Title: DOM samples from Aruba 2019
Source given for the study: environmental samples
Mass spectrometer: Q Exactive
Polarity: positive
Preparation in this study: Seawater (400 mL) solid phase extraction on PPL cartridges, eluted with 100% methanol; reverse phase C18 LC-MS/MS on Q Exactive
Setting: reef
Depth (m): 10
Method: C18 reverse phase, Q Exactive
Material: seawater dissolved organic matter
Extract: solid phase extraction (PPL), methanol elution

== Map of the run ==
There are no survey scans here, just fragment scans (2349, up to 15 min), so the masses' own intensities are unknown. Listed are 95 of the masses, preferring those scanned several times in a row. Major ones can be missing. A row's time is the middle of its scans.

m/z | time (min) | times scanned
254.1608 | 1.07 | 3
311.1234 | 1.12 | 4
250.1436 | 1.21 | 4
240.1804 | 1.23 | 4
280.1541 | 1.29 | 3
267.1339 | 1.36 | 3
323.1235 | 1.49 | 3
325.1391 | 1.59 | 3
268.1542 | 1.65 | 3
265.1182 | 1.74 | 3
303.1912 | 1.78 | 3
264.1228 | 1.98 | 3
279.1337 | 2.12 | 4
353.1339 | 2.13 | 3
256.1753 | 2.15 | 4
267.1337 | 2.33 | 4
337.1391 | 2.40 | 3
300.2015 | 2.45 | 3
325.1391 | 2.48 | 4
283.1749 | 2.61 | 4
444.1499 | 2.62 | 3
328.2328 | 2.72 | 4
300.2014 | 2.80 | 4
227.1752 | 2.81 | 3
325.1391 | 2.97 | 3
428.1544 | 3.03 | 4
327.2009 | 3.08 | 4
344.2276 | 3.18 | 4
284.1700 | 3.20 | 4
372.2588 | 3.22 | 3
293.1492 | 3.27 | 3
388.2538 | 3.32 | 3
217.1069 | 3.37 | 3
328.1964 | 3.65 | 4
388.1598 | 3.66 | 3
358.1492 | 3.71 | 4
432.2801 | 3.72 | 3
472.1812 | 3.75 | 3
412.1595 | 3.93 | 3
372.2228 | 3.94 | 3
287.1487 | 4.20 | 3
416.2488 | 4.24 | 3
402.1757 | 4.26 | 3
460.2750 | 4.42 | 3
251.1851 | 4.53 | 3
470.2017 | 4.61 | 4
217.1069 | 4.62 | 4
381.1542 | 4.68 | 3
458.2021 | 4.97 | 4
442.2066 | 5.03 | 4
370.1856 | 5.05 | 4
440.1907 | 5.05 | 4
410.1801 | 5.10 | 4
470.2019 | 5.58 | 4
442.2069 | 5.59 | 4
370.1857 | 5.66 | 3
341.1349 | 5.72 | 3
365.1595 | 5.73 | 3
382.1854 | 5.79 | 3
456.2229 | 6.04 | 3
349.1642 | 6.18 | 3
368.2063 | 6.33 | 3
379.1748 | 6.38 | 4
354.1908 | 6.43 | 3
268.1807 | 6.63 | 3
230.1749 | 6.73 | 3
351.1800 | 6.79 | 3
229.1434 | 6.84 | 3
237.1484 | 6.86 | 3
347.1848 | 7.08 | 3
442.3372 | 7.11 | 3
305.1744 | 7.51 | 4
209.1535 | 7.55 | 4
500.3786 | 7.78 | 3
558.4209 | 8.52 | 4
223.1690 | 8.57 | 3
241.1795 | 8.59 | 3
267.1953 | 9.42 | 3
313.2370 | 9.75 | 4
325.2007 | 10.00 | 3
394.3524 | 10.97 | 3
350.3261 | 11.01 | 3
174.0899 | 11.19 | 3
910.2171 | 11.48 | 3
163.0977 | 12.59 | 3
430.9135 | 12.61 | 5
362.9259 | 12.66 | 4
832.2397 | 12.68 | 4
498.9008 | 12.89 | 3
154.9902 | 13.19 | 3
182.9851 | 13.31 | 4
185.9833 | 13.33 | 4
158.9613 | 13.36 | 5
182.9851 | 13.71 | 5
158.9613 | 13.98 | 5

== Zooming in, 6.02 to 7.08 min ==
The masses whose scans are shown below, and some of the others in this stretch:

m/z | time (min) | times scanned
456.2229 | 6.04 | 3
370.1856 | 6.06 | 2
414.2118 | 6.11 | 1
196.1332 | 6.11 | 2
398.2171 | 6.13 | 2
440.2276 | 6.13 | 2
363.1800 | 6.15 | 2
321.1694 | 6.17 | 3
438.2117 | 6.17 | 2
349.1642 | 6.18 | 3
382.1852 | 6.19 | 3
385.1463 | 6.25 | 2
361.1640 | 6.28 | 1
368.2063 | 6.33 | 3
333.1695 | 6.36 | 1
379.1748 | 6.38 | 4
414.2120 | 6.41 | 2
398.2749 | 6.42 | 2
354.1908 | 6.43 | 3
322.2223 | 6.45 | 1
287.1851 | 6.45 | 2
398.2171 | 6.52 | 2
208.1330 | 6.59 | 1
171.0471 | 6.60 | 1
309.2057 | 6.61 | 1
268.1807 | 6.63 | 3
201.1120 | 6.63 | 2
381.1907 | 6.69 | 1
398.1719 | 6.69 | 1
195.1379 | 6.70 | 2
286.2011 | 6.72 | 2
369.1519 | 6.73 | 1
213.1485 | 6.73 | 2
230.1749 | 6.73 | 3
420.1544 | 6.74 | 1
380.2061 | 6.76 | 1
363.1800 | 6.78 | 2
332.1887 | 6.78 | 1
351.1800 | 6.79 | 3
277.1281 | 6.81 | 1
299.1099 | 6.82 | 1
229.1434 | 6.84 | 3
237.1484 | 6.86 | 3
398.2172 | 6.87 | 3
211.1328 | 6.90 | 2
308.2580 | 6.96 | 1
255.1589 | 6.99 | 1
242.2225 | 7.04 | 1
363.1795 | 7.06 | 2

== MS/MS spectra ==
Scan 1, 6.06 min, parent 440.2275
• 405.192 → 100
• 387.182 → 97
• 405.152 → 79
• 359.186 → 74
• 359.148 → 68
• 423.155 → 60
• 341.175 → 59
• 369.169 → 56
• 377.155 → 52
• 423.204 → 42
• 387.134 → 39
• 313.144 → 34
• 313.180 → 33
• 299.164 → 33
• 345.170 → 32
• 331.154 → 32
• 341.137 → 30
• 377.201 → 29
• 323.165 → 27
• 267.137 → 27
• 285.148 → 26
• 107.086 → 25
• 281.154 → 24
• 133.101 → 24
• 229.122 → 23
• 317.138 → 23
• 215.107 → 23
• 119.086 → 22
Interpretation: Likely formula C22H30O8 ([M+NH4]+, ion C22H34NO8+).
Annotated peaks:
  107.086: C8H11+
  119.086: C9H11+
  133.101: C10H13+
  215.107: C14H15O2+
  229.122: C15H17O2+
  281.154: C19H21O2+
  299.164: C19H23O3+
  313.144: C19H21O4+
  313.180: C20H25O3+
  323.165: C21H23O3+
  331.154: C19H23O5+
  341.175: C21H25O4+
  345.170: C20H25O5+
  359.186: C21H27O5+
  369.169: C22H25O5+
  405.192: C22H29O7+ (loss of H2O + NH3)

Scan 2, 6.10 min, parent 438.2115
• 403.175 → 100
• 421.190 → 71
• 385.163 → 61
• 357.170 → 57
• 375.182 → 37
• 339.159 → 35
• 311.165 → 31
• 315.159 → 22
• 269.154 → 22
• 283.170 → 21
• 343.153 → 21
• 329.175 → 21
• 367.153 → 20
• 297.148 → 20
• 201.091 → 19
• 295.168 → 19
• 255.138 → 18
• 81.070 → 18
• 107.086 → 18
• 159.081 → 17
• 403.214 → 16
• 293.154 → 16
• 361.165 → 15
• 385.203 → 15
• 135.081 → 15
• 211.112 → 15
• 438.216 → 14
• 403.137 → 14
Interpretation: Likely formula C22H28O8 ([M+NH4]+, ion C22H32NO8+).
Annotated peaks:
  81.070: C6H9+
  107.086: C8H11+
  135.081: C9H11O+
  159.081: C11H11O+
  201.091: C13H13O2+
  211.112: C15H15O+
  255.138: C17H19O2+ (loss of C5H13NO6)
  269.154: C18H21O2+ (loss of C4H11NO6)
  283.170: C19H23O2+ (loss of C3H9NO6)
  293.154: C20H21O2+
  311.165: C20H23O3+
  315.159: C19H23O4+ (loss of C3H9NO4)
  329.175: C20H25O4+ (loss of C2H7NO4)
  339.159: C21H23O4+
  357.170: C21H25O5+
  361.165: C20H25O6+ (loss of C2H7NO2)
  403.175: C22H27O7+ (loss of H2O + NH3)
  438.216: C22H32NO8+ (precursor)

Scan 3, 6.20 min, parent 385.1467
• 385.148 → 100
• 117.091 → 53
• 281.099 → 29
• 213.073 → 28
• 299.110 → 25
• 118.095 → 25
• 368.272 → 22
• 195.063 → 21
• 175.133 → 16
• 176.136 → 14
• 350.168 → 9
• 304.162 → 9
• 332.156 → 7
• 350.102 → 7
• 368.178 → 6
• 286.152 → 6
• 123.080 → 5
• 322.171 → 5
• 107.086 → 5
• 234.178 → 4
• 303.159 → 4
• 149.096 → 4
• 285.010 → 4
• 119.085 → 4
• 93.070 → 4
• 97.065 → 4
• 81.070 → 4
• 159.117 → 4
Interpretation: [M+Na]+ of C16H26O9; a weak lead is CC(O)CC(=O)OC(C)CC(=O)OC(C)CC(=O)OC(C)CC(=O)O or something close to it.
Structure candidates for C16H26O9 [M+Na]+, most likely first:
  CC(O)CC(=O)OC(C)CC(=O)OC(C)CC(=O)OC(C)CC(=O)O: 0.40
  something else: 0.60
Annotated peaks:
  81.070: C6H9+
  93.070: C7H9+
  97.065: C6H9O+
  107.086: C8H11+
  117.091: C6H13O2+
  119.085: C9H11+
  123.080: C8H11O+
  149.096: C10H13O+
  159.117: C12H15+
  175.133: C9H19O3+
  195.063: C8H12NaO4+ (loss of C8H14O5)
  213.073: C8H14NaO5+ (loss of C8H12O4)
  281.099: C12H18NaO6+ (loss of C4H8O3)
  299.110: C12H20NaO7+ (loss of C4H6O2)
  385.148: C16H26NaO9+ (precursor)

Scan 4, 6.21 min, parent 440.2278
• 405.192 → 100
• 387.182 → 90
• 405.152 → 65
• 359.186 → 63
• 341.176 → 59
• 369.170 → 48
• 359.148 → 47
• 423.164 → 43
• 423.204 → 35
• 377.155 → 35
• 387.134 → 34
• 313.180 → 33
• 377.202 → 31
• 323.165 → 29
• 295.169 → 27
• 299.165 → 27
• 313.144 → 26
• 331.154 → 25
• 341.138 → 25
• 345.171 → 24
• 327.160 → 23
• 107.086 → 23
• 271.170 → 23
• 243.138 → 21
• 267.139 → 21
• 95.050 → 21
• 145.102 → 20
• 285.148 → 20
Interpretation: Likely formula C22H30O8 ([M+NH4]+, ion C22H34NO8+).
Annotated peaks:
  95.050: C6H7O+
  107.086: C8H11+
  145.102: C11H13+
  243.138: C16H19O2+ (loss of C6H15NO6)
  271.170: C18H23O2+ (loss of C4H11NO6)
  295.169: C20H23O2+
  299.165: C19H23O3+
  313.144: C19H21O4+
  313.180: C20H25O3+
  323.165: C21H23O3+
  327.160: C20H23O4+
  331.154: C19H23O5+
  341.176: C21H25O4+
  345.171: C20H25O5+
  359.148: C20H23O6+
  359.186: C21H27O5+
  369.170: C22H25O5+
  387.182: C22H27O6+ (loss of 2 H2O + NH3)
  405.192: C22H29O7+ (loss of H2O + NH3)

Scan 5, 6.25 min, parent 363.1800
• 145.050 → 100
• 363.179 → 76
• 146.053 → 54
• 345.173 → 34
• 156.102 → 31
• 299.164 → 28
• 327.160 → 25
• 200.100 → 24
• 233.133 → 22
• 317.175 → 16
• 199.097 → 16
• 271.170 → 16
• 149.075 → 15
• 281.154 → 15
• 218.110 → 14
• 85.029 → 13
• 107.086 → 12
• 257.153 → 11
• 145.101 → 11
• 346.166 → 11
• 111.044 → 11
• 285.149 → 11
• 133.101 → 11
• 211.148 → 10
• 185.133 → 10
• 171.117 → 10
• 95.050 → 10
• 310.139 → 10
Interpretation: Likely formula C20H26O6 ([M+H]+, ion C20H27O6+).
Annotated peaks:
  85.029: C4H5O2+
  95.050: C6H7O+
  107.086: C8H11+
  111.044: C6H7O2+
  133.101: C10H13+
  145.050: C6H9O4+
  145.101: C11H13+
  171.117: C13H15+ (loss of C7H12O6)
  185.133: C14H17+ (loss of C6H10O6)
  199.097: C10H15O4+ (loss of C10H12O2)
  211.148: C16H19+ (loss of C4H8O6)
  233.133: C18H17+
  257.153: C17H21O2+ (loss of C3H6O4)
  271.170: C18H23O2+ (loss of C2H4O4)
  281.154: C19H21O2+
  285.149: C18H21O3+ (loss of C2H6O3)
  299.164: C19H23O3+ (loss of CH2O2 + H2O)
  317.175: C19H25O4+ (loss of CH2O2)
  327.160: C20H23O4+ (loss of 2 H2O)
  363.179: C20H27O6+ (precursor)

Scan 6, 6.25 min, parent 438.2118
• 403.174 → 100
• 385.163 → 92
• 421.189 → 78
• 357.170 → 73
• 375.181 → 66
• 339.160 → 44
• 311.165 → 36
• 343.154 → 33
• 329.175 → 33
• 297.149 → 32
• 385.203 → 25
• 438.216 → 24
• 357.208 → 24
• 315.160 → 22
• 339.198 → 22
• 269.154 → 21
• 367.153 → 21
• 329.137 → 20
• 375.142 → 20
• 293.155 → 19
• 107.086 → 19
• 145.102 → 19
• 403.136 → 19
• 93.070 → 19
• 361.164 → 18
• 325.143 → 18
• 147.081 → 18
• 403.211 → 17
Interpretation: Likely formula C22H28O8 ([M+NH4]+, ion C22H32NO8+).
Annotated peaks:
  93.070: C7H9+
  107.086: C8H11+
  145.102: C11H13+
  147.081: C10H11O+
  269.154: C18H21O2+ (loss of C4H11NO6)
  293.155: C20H21O2+
  297.149: C19H21O3+
  311.165: C20H23O3+
  315.160: C19H23O4+ (loss of C3H9NO4)
  325.143: C20H21O4+
  329.175: C20H25O4+ (loss of C2H7NO4)
  339.160: C21H23O4+
  343.154: C20H23O5+
  357.170: C21H25O5+
  361.164: C20H25O6+ (loss of C2H7NO2)
  375.181: C21H27O6+ (loss of CH5NO2)
  438.216: C22H32NO8+ (precursor)

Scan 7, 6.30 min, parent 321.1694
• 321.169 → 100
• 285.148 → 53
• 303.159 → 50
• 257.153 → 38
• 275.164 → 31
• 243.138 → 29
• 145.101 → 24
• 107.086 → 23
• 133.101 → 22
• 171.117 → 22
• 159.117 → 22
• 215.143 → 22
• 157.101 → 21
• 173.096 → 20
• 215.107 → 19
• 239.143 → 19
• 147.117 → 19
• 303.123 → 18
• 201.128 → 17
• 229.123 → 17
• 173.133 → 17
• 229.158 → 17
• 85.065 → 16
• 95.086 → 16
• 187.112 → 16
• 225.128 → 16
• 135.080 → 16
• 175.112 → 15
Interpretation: Likely formula C18H24O5 ([M+H]+, ion C18H25O5+).
Annotated peaks:
  85.065: C5H9O+
  95.086: C7H11+
  107.086: C8H11+
  133.101: C10H13+ (loss of C8H12O5)
  135.080: C9H11O+ (loss of C9H14O4)
  145.101: C11H13+ (loss of C7H12O5)
  147.117: C11H15+ (loss of C7H10O5)
  157.101: C12H13+ (loss of C6H12O5)
  159.117: C12H15+ (loss of C6H10O5)
  171.117: C13H15+ (loss of C5H10O5)
  173.096: C12H13O+ (loss of C6H12O4)
  173.133: C13H17+ (loss of C5H8O5)
  175.112: C12H15O+ (loss of C6H10O4)
  187.112: C13H15O+ (loss of C5H10O4)
  201.128: C14H17O+ (loss of C4H8O4)
  215.107: C14H15O2+ (loss of C4H10O3)
  215.143: C15H19O+ (loss of C3H6O4)
  225.128: C16H17O+
  229.123: C15H17O2+ (loss of C3H8O3)
  239.143: C17H19O+
  243.138: C16H19O2+ (loss of C2H6O3)
  257.153: C17H21O2+ (loss of CH2O2 + H2O)
  275.164: C17H23O3+ (loss of CH2O2)
  285.148: C18H21O3+ (loss of 2 H2O)
  303.159: C18H23O4+ (loss of H2O)
  321.169: C18H25O5+ (precursor)

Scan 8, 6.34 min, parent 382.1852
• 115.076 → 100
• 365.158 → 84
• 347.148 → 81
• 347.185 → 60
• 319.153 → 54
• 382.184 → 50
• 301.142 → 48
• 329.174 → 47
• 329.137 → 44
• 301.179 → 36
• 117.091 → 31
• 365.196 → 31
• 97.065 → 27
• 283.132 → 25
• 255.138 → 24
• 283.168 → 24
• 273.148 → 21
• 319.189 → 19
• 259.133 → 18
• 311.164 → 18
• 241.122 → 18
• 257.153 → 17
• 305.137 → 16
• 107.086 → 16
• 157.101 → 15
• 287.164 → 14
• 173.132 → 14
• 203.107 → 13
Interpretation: Likely formula C19H24O7 ([M+NH4]+, ion C19H28NO7+).

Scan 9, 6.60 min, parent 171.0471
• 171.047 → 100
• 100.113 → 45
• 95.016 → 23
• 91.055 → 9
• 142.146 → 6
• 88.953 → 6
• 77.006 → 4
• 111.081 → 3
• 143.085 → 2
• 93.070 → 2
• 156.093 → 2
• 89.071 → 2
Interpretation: Small ions: 111.081 C7H11O+, 91.055 C7H7+. Possible markers: 91.055 (benzyl or tropylium).

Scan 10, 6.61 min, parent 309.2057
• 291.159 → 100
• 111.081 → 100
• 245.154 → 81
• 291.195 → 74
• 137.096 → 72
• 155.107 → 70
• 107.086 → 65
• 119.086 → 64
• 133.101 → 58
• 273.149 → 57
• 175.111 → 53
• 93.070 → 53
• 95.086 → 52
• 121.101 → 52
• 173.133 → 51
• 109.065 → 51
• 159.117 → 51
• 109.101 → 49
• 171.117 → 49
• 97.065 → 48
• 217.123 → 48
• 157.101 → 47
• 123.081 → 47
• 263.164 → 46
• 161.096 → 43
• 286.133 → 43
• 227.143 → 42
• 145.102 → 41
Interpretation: The ion is C18H29O4+.
Annotated peaks:
  93.070: C7H9+
  95.086: C7H11+
  97.065: C6H9O+
  107.086: C8H11+
  109.065: C7H9O+
  109.101: C8H13+
  111.081: C7H11O+ (loss of C11H18O3)
  119.086: C9H11+ (loss of C9H18O4)
  121.101: C9H13+ (loss of C9H16O4)
  123.081: C8H11O+ (loss of C10H18O3)
  133.101: C10H13+ (loss of C8H16O4)
  137.096: C9H13O+ (loss of C9H16O3)
  145.102: C11H13+ (loss of C7H16O4)
  155.107: C9H15O2+ (loss of C9H14O2)
  157.101: C12H13+
  159.117: C12H15+ (loss of C6H14O4)
  161.096: C11H13O+ (loss of C7H16O3)
  173.133: C13H17+ (loss of C5H12O4)
  175.111: C12H15O+ (loss of C6H14O3)
  227.143: C16H19O+
  245.154: C16H21O2+
  263.164: C16H23O3+ (loss of C2H6O)
  291.195: C18H27O3+ (loss of H2O)

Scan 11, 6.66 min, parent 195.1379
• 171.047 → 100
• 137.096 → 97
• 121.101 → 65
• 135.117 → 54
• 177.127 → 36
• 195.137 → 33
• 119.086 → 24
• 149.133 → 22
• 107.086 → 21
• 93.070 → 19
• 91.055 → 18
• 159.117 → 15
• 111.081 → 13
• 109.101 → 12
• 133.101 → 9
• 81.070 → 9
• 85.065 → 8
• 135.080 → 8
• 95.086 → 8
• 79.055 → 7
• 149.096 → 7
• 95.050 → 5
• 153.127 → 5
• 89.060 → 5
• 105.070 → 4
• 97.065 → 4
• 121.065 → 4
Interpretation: The ion is C12H19O2+. May be an in-source fragment.
Annotated peaks:
  79.055: C6H7+ (loss of C6H12O2)
  81.070: C6H9+ (loss of C6H10O2)
  85.065: C5H9O+ (loss of C7H10O)
  91.055: C7H7+ (loss of C5H12O2)
  93.070: C7H9+ (loss of C5H10O2)
  95.050: C6H7O+ (loss of C6H12O)
  95.086: C7H11+ (loss of C5H8O2)
  97.065: C6H9O+ (loss of C6H10O)
  105.070: C8H9+ (loss of C4H10O2)
  107.086: C8H11+ (loss of C4H8O2)
  109.101: C8H13+ (loss of C4H6O2)
  111.081: C7H11O+ (loss of C5H8O)
  119.086: C9H11+ (loss of C3H8O2)
  121.065: C8H9O+ (loss of C4H10O)
  121.101: C9H13+ (loss of C3H6O2)
  133.101: C10H13+ (loss of C2H6O2)
  135.080: C9H11O+ (loss of C3H8O)
  135.117: C10H15+ (loss of C2H4O2)
  137.096: C9H13O+ (loss of C3H6O)
  149.096: C10H13O+ (loss of C2H6O)
  149.133: C11H17+ (loss of CH2O2)
  153.127: C10H17O+ (loss of C2H2O)
  159.117: C12H15+ (loss of 2 H2O)
  177.127: C12H17O+ (loss of H2O)
  195.137: C12H19O2+ (precursor)

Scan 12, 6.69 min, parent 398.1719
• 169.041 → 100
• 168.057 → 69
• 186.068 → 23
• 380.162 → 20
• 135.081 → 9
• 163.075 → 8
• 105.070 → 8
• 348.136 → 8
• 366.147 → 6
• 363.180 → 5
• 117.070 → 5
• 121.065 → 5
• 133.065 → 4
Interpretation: Precursor loses H2O to 380.162. Small ions: 135.081 C9H11O+, 105.070 C8H9+. Tentative formulas, best first: C19H29NO6P+ 0.47.

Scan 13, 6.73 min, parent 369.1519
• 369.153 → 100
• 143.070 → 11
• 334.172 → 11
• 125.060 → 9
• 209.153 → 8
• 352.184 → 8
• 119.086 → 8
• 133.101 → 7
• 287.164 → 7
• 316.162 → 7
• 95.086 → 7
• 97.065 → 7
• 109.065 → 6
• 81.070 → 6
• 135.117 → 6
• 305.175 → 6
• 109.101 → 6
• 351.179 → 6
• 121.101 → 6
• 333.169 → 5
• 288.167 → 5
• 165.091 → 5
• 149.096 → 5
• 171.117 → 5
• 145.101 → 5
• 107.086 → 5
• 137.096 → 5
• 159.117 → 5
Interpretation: Likely formula C16H26O8 ([M+Na]+, ion C16H26NaO8+). Another ion of the same compound would help confirm this.
Annotated peaks:
  81.070: C6H9+
  95.086: C7H11+
  97.065: C6H9O+
  107.086: C8H11+
  109.065: C7H9O+
  109.101: C8H13+
  119.086: C9H11+
  121.101: C9H13+
  125.060: C7H9O2+
  133.101: C10H13+
  135.117: C10H15+
  137.096: C9H13O+
  143.070: C7H11O3+
  145.101: C11H13+
  149.096: C10H13O+
  159.117: C12H15+
  165.091: C10H13O2+
  171.117: C13H15+
  209.153: C13H21O2+ (loss of C3H5NaO6)
  369.153: C16H26NaO8+ (precursor)

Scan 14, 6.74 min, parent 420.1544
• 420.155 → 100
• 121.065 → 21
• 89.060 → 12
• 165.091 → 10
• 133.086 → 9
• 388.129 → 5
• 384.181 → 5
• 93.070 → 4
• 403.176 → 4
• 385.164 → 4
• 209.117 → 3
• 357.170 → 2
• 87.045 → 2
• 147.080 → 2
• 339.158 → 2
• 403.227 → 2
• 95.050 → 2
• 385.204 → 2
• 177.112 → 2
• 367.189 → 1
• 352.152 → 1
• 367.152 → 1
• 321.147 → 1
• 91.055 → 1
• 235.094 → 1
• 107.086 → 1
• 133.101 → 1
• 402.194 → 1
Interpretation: Precursor loses CH4O to 388.129. Small ions: 133.101 C10H13+, 133.086 C6H13O3+, 121.065 C8H9O+, 107.086 C8H11+, 95.050 C6H7O+, 93.070 C7H9+, 91.055 C7H7+, 89.060 C4H9O2+, 87.045 C4H7O2+. Possible markers: 133.086 (polyethylene glycol unit), 89.060 (polyethylene glycol unit). Tentative formulas, best first: C23H22N3O5+ 0.22.

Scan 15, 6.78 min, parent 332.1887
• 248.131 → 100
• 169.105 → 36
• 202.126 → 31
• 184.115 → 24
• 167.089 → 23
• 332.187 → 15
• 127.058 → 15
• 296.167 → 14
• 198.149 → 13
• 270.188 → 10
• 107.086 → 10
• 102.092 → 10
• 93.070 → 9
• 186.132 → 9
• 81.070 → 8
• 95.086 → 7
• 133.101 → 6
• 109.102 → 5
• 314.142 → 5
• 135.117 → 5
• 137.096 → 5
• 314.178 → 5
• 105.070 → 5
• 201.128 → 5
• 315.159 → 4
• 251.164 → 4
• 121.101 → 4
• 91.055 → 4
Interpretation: Likely formula C16H29NO4S ([M+H]+, ion C16H30NO4S+). Likely class: Carboxylic acids and derivatives.
Annotated peaks:
  81.070: C6H9+
  91.055: C7H7+
  93.070: C7H9+
  95.086: C7H11+
  102.092: C5H12NO+
  105.070: C8H9+
  107.086: C8H11+
  109.102: C8H13+
  121.101: C9H13+
  127.058: C7H11S+
  133.101: C10H13+
  135.117: C10H15+ (loss of C6H15NO4S)
  137.096: C9H13O+ (loss of C7H17NO3S)
  167.089: C10H15S+ (loss of C6H15NO4)
  169.105: C10H17S+ (loss of C6H13NO4)
  184.115: C10H18NS+ (loss of C6H12O4)
  186.132: C10H20NS+ (loss of C6H10O4)
  198.149: C11H20NO2+ (loss of C5H10O2S)
  201.128: C14H17O+
  202.126: C10H20NOS+ (loss of C6H10O3)
  248.131: C11H22NO3S+ (loss of C5H8O)
  251.164: C15H23O3+
  270.188: C15H28NOS+ (loss of CH2O3)
  314.178: C16H28NO3S+ (loss of H2O)
  332.187: C16H30NO4S+ (precursor)

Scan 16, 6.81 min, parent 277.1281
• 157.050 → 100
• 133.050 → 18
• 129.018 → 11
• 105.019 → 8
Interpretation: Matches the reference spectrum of Triethyl citrate. Formula C12H20O7, ion [M+H]+, structure C(=O)(CC(O)(CC(=O)OCC)C(=O)OCC)OCC.
Annotated peaks:
  105.019: C3H5O4+ (loss of C9H16O3)
  129.018: C5H5O4+ (loss of C7H16O3)
  133.050: C5H9O4+ (loss of C7H12O3)
  157.050: C7H9O4+ (loss of C5H12O3)

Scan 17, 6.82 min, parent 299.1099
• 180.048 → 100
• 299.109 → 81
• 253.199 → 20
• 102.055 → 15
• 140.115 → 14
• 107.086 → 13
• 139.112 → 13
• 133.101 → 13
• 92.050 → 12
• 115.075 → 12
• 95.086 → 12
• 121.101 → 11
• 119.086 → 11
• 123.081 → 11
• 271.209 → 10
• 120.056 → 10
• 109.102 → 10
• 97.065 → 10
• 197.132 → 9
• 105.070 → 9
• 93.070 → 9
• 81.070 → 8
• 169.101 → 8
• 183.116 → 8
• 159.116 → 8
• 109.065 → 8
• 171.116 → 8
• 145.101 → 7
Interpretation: Comes out with scan 16, and together they fit one molecule, C12H20O7, as [M+H]+ there and [M+Na]+ here. The ion is then C12H20NaO7+.

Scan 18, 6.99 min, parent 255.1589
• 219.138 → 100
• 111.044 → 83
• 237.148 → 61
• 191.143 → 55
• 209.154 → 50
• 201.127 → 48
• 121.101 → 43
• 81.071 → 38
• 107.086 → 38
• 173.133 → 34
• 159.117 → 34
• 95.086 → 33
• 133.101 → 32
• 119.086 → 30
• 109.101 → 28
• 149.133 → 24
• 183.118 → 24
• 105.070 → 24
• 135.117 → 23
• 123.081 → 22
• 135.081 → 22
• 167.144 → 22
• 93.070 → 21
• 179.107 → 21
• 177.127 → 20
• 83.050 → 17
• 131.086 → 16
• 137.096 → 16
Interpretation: Likely formula C14H22O4 ([M+H]+, ion C14H23O4+).
Annotated peaks:
  81.071: C6H9+ (loss of C8H14O4)
  83.050: C5H7O+ (loss of C9H16O3)
  93.070: C7H9+ (loss of C7H14O4)
  95.086: C7H11+ (loss of C7H12O4)
  105.070: C8H9+ (loss of C6H14O4)
  107.086: C8H11+ (loss of C6H12O4)
  109.101: C8H13+ (loss of C6H10O4)
  111.044: C6H7O2+ (loss of C8H16O2)
  119.086: C9H11+ (loss of C5H12O4)
  121.101: C9H13+ (loss of C5H10O4)
  123.081: C8H11O+ (loss of C6H12O3)
  131.086: C10H11+
  133.101: C10H13+ (loss of C4H10O4)
  135.081: C9H11O+ (loss of C5H12O3)
  135.117: C10H15+ (loss of C4H8O4)
  137.096: C9H13O+ (loss of C5H10O3)
  149.133: C11H17+ (loss of C3H6O4)
  159.117: C12H15+
  167.144: C11H19O+ (loss of C3H4O3)
  173.133: C13H17+
  179.107: C11H15O2+ (loss of C3H8O2)
  183.118: C14H15+
  191.143: C13H19O+ (loss of CH2O2 + H2O)
  201.127: C14H17O+ (loss of 3 H2O)
  209.154: C13H21O2+ (loss of CH2O2)
  219.138: C14H19O2+ (loss of 2 H2O)

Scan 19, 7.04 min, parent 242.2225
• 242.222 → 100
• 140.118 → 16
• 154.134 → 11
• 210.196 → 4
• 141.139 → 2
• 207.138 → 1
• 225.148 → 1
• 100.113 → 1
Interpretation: Likely formula C13H27N3O ([M+H]+, ion C13H28N3O+).
Annotated peaks:
  100.113: C6H14N+ (loss of C7H14N2O)
  140.118: C7H14N3+ (loss of C6H14O)
  141.139: C8H17N2+ (loss of C5H11NO)
  154.134: C8H16N3+ (loss of C5H12O)
  210.196: C12H24N3+ (loss of CH4O)
  242.222: C13H28N3O+ (precursor)

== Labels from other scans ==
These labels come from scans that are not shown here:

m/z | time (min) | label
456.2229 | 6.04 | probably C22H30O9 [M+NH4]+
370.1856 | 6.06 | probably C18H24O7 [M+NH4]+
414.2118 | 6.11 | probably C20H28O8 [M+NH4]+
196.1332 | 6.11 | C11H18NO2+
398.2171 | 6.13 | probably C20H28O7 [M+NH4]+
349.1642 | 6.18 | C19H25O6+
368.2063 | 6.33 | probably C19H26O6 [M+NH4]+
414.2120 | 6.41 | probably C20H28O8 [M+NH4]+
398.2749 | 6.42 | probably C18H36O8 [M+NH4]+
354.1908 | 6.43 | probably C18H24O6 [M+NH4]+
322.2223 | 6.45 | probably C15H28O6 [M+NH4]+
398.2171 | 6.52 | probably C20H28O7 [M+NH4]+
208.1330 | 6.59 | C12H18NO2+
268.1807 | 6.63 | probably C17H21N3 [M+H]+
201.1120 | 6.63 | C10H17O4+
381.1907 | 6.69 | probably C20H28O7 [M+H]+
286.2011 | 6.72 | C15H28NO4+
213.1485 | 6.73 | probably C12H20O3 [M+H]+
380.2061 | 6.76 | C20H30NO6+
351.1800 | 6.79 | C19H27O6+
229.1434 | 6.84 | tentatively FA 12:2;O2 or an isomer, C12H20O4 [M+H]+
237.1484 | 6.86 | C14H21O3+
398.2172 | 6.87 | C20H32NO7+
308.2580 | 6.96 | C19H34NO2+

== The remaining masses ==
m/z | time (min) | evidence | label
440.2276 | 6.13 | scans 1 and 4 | probably C22H30O8 [M+NH4]+
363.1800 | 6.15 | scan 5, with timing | probably [M+H-H2O]+ of the molecule that gives 398.2171 (C20H28O7)
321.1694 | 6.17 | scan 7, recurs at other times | probably C18H24O5 [M+H]+ (perhaps background, or a peak's tail)
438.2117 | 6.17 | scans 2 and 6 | probably C22H28O8 [M+NH4]+
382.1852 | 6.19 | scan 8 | probably C19H24O7 [M+NH4]+
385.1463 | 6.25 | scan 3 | tentatively CC(O)CC(=O)OC(C)CC(=O)OC(C)CC(=O)OC(C)CC(=O)O or an isomer, C16H26O9 [M+Na]+
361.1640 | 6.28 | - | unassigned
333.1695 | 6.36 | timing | probably [M+H-H2O]+ of the molecule that gives 368.2063 (C19H26O6)
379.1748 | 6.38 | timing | probably [M+H-H2O]+ of the molecule that gives 414.2120 (C20H28O8)
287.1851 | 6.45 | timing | probably [M+H-H2O]+ of the molecule that gives 322.2223 (C15H28O6)
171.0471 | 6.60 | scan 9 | unassigned
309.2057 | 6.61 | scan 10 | C18H29O4+
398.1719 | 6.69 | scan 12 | unassigned
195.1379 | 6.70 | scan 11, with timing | probably [M+H-H2O]+ of the molecule that gives 213.1485 (C12H20O3)
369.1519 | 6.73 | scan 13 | probably C16H26O8 [M+Na]+
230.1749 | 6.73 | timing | probably [M+NH4]+ of the molecule that gives 213.1485 (C12H20O3)
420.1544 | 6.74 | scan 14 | unassigned
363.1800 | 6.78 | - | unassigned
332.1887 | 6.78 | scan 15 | probably C16H29NO4S [M+H]+
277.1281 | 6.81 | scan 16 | putatively Triethyl citrate, C12H20O7 [M+H]+, usually a lab contaminant
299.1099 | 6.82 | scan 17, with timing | probably [M+Na]+ of the molecule that gives 277.1281 (putatively Triethyl citrate), usually a lab contaminant
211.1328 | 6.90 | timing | probably [M+H-H2O]+ of the molecule that gives 229.1434 (tentatively FA 12:2;O2 or an isomer)
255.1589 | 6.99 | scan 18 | probably C14H22O4 [M+H]+
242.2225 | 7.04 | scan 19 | probably C13H27N3O [M+H]+
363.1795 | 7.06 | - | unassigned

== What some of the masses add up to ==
- At 6.13 min, 2 masses probably come from one molecule, C20H28O7: 398.2171 [M+NH4]+ and 363.1800 [M+H-H2O]+.
- At 6.33 min, 2 masses probably come from one molecule, C19H26O6: 368.2063 [M+NH4]+ and 333.1695 [M+H-H2O]+.
- At 6.41 min, 2 masses probably come from one molecule, C20H28O8: 414.2120 [M+NH4]+ and 379.1748 [M+H-H2O]+.
- At 6.45 min, 2 masses probably come from one molecule, C15H28O6: 322.2223 [M+NH4]+ and 287.1851 [M+H-H2O]+.
- At 6.73 min, 3 masses probably come from one molecule, C12H20O3: 213.1485 [M+H]+, 230.1749 [M+NH4]+ and 195.1379 [M+H-H2O]+.
- At 6.81 min, 2 masses probably come from one molecule, putatively Triethyl citrate (C12H20O7), usually a lab contaminant: 277.1281 [M+H]+ and 299.1099 [M+Na]+.
- At 6.84 min, 2 masses probably come from one molecule, tentatively FA 12:2;O2 or an isomer (C12H20O4): 229.1434 [M+H]+ and 211.1328 [M+H-H2O]+.